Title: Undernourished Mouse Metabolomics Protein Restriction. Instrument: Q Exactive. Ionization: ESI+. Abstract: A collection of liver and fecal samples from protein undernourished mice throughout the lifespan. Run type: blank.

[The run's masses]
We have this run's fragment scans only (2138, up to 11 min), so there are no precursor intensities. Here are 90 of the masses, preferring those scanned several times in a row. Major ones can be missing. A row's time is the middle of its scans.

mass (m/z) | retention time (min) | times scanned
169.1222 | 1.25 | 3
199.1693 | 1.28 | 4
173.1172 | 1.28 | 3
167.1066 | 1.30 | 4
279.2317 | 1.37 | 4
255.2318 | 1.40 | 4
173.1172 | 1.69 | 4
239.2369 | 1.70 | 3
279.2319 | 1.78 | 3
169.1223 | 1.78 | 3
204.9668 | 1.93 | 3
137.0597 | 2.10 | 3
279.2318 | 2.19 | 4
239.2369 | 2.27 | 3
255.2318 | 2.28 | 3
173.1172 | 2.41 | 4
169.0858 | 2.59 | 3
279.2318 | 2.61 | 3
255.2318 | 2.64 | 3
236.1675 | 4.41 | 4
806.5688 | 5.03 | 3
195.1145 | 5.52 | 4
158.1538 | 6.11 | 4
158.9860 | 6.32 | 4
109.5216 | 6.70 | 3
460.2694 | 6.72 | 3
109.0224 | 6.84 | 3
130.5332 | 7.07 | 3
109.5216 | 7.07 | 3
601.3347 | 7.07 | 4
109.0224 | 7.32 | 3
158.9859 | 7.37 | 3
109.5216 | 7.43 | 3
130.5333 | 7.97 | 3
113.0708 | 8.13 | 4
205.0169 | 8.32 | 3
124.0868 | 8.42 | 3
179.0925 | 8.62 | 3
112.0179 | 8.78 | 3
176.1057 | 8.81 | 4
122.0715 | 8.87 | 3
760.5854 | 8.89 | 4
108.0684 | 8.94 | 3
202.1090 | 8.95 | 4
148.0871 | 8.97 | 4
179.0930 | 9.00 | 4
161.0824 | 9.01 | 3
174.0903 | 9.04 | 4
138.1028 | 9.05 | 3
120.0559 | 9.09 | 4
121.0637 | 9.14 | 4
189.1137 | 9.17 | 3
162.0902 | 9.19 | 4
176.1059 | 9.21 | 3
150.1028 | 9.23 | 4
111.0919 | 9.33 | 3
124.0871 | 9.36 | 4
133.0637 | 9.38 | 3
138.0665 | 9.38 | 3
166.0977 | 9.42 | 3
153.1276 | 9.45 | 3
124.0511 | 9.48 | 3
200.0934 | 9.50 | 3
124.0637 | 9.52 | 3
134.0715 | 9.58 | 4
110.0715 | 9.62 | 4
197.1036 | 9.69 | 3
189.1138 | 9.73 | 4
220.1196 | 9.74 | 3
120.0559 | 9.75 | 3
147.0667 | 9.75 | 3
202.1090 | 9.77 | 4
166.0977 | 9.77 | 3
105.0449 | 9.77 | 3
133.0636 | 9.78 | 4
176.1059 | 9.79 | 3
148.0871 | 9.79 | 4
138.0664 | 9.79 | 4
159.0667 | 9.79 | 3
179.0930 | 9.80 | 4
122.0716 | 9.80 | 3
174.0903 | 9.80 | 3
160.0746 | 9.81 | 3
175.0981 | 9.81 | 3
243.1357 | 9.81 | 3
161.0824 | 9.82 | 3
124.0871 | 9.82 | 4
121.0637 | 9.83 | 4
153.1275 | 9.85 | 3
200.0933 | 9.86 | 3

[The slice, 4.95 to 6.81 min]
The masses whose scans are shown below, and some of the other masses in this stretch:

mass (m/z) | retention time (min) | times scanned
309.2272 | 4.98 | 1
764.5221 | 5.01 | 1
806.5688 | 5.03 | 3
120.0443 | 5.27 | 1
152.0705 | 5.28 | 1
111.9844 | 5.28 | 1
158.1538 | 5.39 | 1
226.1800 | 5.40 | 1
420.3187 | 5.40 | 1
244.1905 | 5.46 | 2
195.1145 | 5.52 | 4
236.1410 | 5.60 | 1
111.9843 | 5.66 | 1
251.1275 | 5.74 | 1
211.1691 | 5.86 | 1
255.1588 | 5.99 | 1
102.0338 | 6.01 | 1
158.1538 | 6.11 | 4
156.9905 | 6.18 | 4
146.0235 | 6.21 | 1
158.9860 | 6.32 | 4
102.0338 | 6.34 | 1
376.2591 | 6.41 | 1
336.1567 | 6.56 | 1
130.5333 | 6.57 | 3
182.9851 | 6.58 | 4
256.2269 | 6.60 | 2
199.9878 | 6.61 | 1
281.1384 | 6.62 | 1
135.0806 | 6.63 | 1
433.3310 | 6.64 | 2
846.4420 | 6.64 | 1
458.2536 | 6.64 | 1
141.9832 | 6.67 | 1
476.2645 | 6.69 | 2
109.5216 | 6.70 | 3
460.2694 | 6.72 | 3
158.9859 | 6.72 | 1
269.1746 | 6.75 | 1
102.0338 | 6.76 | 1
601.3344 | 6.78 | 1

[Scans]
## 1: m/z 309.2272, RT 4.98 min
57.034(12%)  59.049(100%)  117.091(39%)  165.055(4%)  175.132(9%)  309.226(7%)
Likely formula C15H32O6 ([M+H]+, ion C15H33O6+). (p = 0.99).
Candidates for C15H32O6 [M+H]+, with the chance of each: PPG (5), CC(O)COC(C)COC(C)COC(C)COC(C)CO, p=0.28 | CC(O)COCC(C)OC(C)COCC(C)OC(C)CO, p=0.08 | CC(O)COC(C)COCC(C)OCC(C)OCC(C)O, p=0.04 | OCCCOCCCOCCCOCCCOCCCO, p=0.03 | not listed, p=0.57
Peaks: 309.226: C15H33O6+ (precursor) | 175.132: C9H19O3+ | 117.091: C6H13O2+ | 59.049: C3H7O+ | 57.034: C3H5O+

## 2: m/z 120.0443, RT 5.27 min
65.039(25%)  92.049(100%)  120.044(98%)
Composition C7H6NO+; not identified further. Possibly formed in the source. (p = 1.00).
Peaks: 120.044: C7H6NO+ (precursor) | 92.049: C6H6N+ (loss of CO) | 65.039: C5H5+ (loss of C2HNO)

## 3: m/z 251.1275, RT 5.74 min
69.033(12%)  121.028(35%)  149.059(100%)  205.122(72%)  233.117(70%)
Likely formula C14H18O4 ([M+H]+, ion C14H19O4+). (p = 1.00). Likely class: Organooxygen compounds.
Candidates for C14H18O4 [M+H]+, with the chance of each: 5-(4-ethoxyphenyl)-3-methyl-5-oxopentanoic acid, CCOc1ccc(C(=O)CC(C)CC(=O)O)cc1, p=0.22 | 6-(4-ethoxyphenyl)-6-oxohexanoic acid, CCOc1ccc(C(=O)CCCCC(=O)O)cc1, p=0.17 | not listed, p=0.61
Peaks: 233.117: C14H17O3+ (loss of H2O) | 205.122: C13H17O2+ (loss of CH2O2) | 149.059: C9H9O2+ | 121.028: C7H5O2+ | 69.033: C4H5O+

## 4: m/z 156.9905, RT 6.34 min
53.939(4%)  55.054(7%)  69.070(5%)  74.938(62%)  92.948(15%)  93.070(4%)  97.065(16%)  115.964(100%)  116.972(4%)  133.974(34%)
Likely inorganic or metal-containing ion. (p = 0.80)

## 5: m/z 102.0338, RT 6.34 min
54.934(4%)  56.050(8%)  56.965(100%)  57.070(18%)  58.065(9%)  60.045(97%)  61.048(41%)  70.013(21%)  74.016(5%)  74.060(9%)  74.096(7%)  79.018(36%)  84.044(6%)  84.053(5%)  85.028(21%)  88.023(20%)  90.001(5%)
No confident match or formula.

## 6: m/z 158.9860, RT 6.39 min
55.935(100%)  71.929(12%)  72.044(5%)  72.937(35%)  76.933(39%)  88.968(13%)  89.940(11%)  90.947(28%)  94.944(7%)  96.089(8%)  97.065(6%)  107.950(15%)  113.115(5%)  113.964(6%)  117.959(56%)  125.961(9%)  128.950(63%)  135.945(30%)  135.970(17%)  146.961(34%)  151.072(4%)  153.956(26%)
Likely inorganic or metal-containing ion. (p = 0.80)

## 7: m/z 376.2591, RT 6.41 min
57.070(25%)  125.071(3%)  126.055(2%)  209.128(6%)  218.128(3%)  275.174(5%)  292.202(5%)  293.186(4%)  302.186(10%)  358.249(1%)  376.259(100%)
[M+H]+ of C21H33N3O3, probably CC(C)(C)C(=O)Nc1cc(NC(=O)C(C)(C)C)cc(NC(=O)C(C)(C)C)c1. (p = 0.75). Likely class: Benzene and substituted derivatives.
Candidates for C21H33N3O3 [M+H]+, with the chance of each: CC(C)(C)C(=O)Nc1cc(NC(=O)C(C)(C)C)cc(NC(=O)C(C)(C)C)c1, p=0.75 | not listed, p=0.25
Peaks: 376.259: C21H34N3O3+ (precursor) | 358.249: C21H32N3O2+ (loss of H2O) | 302.186: C17H24N3O2+ (loss of C4H10O) | 293.186: C16H25N2O3+ (loss of C5H9N) | 292.202: C16H26N3O2+ (loss of C5H8O) | 218.128: C12H16N3O+ | 209.128: C11H17N2O2+ | 126.055: C6H8NO2+ | 125.071: C6H9N2O+ | 57.070: C4H9+

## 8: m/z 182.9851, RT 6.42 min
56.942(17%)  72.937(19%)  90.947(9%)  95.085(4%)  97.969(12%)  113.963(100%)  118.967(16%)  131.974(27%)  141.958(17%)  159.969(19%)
Likely inorganic or metal-containing ion. (p = 0.80)

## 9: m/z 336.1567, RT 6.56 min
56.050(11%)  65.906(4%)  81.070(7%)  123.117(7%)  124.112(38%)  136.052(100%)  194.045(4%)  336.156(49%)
Ion formula probably C15H27ClNO5+. (p = 0.50).
Candidates for C15H26ClNO5 [M+H]+, with the chance of each: CC1(C)CC(OC(=O)CCC(=O)O)CC(C)(C)N1OCCCl (in silico), p=0.15 | not listed, p=0.85
Peaks: 336.156: C15H27ClNO5+ (precursor) | 136.052: C5H11ClNO+ | 124.112: C8H14N+ | 123.117: C9H15+ | 81.070: C6H9+ | 56.050: C3H6N+

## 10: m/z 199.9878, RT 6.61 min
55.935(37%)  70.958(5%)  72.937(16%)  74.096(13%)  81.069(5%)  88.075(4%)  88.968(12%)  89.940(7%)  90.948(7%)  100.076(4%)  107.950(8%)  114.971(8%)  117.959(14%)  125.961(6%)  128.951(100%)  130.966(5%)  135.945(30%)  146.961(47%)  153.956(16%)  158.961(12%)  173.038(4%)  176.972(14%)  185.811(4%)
Likely inorganic or metal-containing ion. (p = 0.80)

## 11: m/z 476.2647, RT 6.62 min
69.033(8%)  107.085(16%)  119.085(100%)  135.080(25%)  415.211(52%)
Ion formula probably C26H38NO7+. This scan alone may not settle the call. (p = 0.77).
Peaks: 415.211: C24H31O6+ (loss of C2H7NO) | 135.080: C9H11O+ | 119.085: C9H11+ | 107.085: C8H11+ | 69.033: C4H5O+

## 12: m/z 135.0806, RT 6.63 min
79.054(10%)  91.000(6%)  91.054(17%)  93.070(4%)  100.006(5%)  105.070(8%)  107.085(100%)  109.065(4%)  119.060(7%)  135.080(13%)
Likely formula C9H10O ([M+H]+, ion C9H11O+). (p = 0.87). Likely class: Benzene and substituted derivatives.
Candidates for C9H10O [M+H]+, with the chance of each: 3,4-Dimethylbenzaldehyde, Cc1ccc(C=O)cc1C, p=0.15 | 2,4-Dimethylbenzaldehyde, Cc1ccc(C=O)c(C)c1, p=0.07 | 3,5-Dimethylbenzaldehyde, Cc1cc(C)cc(C=O)c1, p=0.04 | not listed, p=0.74
Peaks: 135.080: C9H11O+ (precursor) | 109.065: C7H9O+ (loss of C2H2) | 107.085: C8H11+ (loss of CO) | 105.070: C8H9+ (loss of CH2O) | 93.070: C7H9+ (loss of C2H2O) | 91.054: C7H7+ (loss of C2H4O) | 79.054: C6H7+ (loss of C3H4O)

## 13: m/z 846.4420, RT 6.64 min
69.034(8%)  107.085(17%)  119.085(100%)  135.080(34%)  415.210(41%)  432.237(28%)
By mass alone: 135.080 C9H11O+, 119.085 C9H11+, 107.085 C8H11+, 69.034 C4H5O+.

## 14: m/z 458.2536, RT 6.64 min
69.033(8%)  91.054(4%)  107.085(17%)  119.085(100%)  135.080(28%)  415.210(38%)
Ion formula probably C26H36NO6+. Another ion of the same compound would help confirm this. (p = 0.62).
Peaks: 415.210: C24H31O6+ (loss of C2H5N) | 135.080: C9H11O+ | 119.085: C9H11+ | 107.085: C8H11+ | 91.054: C7H7+ | 69.033: C4H5O+

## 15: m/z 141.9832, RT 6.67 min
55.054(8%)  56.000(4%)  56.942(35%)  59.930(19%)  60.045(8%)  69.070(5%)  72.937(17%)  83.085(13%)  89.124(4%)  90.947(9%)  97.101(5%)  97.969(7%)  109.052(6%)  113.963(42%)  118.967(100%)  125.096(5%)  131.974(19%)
Likely inorganic or metal-containing ion. (p = 0.80)

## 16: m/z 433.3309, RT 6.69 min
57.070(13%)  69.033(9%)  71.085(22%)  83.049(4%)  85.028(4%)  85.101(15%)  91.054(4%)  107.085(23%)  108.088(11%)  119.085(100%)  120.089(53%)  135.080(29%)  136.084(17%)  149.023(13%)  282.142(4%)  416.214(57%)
Ion formula probably C27H45O4+. (p = 0.52).
Peaks: 149.023: C8H5O3+ | 135.080: C9H11O+ | 119.085: C9H11+ | 107.085: C8H11+ | 91.054: C7H7+ | 85.101: C6H13+ | 85.028: C4H5O2+ | 83.049: C5H7O+ | 71.085: C5H11+ | 69.033: C4H5O+ | 57.070: C4H9+

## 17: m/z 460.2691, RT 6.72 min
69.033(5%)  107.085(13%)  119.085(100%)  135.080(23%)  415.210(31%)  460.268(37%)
Ion formula probably C26H38NO6+. This scan alone may not settle the call. (p = 0.70).
Peaks: 460.268: C26H38NO6+ (precursor) | 415.210: C24H31O6+ (loss of C2H7N) | 135.080: C9H11O+ | 119.085: C9H11+ | 107.085: C8H11+ | 69.033: C4H5O+

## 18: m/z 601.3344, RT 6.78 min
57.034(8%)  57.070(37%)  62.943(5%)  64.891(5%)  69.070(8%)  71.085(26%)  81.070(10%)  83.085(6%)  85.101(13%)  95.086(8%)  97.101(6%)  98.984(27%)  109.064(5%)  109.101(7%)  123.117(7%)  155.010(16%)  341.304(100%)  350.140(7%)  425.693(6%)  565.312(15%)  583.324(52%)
Probably LPI 18:0, C27H53O12P, as [M+H]+. (p = 0.78).
Peaks: 583.324: C27H52O11P+ (loss of H2O) | 565.312: C27H50O10P+ (loss of 2 H2O) | 341.304: C21H41O3+ | 155.010: C3H8O5P+ | 123.117: C9H15+ | 109.101: C8H13+ | 109.064: C7H9O+ | 98.984: H4O4P+ | 97.101: C7H13+ | 95.086: C7H11+ | 85.101: C6H13+ | 83.085: C6H11+ | 81.070: C6H9+ | 71.085: C5H11+ | 69.070: C5H9+ | 57.070: C4H9+ | 57.034: C3H5O+

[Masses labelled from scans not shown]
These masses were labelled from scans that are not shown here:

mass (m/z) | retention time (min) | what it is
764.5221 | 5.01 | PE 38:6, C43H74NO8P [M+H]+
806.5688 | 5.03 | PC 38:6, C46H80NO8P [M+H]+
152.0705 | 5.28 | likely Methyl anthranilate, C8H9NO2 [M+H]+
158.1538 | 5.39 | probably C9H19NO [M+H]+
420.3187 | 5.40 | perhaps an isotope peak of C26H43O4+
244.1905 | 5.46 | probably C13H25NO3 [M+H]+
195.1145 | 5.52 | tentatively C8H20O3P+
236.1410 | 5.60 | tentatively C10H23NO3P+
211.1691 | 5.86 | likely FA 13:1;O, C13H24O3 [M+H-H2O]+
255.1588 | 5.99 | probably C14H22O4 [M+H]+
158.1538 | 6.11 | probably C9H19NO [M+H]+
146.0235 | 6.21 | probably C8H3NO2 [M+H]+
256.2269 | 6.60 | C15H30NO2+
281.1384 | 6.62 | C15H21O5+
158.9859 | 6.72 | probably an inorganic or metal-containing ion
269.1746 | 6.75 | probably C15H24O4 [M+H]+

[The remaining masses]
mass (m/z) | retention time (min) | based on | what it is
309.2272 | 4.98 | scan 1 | probably C15H32O6 [M+H]+
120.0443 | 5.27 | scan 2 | C7H6NO+
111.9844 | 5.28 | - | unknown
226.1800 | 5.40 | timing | probably [M+H-H2O]+ of the molecule that gives 244.1905 (C13H25NO3)
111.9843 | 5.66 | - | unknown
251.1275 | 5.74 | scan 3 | probably C14H18O4 [M+H]+
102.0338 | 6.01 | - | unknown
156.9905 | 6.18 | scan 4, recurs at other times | probably an inorganic or metal-containing ion (perhaps background, or a peak's tail)
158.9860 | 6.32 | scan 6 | probably an inorganic or metal-containing ion
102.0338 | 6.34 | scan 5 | unknown
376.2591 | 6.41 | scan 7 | likely CC(C)(C)C(=O)Nc1cc(NC(=O)C(C)(C)C)cc(NC(=O)C(C)(C)C)c1, C21H33N3O3 [M+H]+, usually a lab contaminant
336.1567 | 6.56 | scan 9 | tentatively C15H27ClNO5+
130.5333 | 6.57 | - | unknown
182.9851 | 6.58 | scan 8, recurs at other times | probably an inorganic or metal-containing ion (perhaps background, or a peak's tail)
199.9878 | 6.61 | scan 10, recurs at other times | probably an inorganic or metal-containing ion (perhaps background, or a peak's tail)
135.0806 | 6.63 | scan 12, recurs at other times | probably C9H10O [M+H]+ (perhaps background, or a peak's tail)
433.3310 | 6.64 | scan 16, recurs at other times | tentatively C27H45O4+ (perhaps background, or a peak's tail)
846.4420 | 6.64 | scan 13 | unknown
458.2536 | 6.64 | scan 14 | tentatively C26H36NO6+
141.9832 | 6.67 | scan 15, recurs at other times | probably an inorganic or metal-containing ion (perhaps background, or a peak's tail)
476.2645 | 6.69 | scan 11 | tentatively C26H38NO7+
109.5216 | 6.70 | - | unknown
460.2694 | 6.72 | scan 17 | tentatively C26H38NO6+
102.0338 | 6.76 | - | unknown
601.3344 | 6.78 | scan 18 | likely LPI 18:0, C27H53O12P [M+H]+

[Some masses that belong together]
- At 5.46 min, 2 masses probably come from one molecule, C13H25NO3: 244.1905 [M+H]+ and 226.1800 [M+H-H2O]+.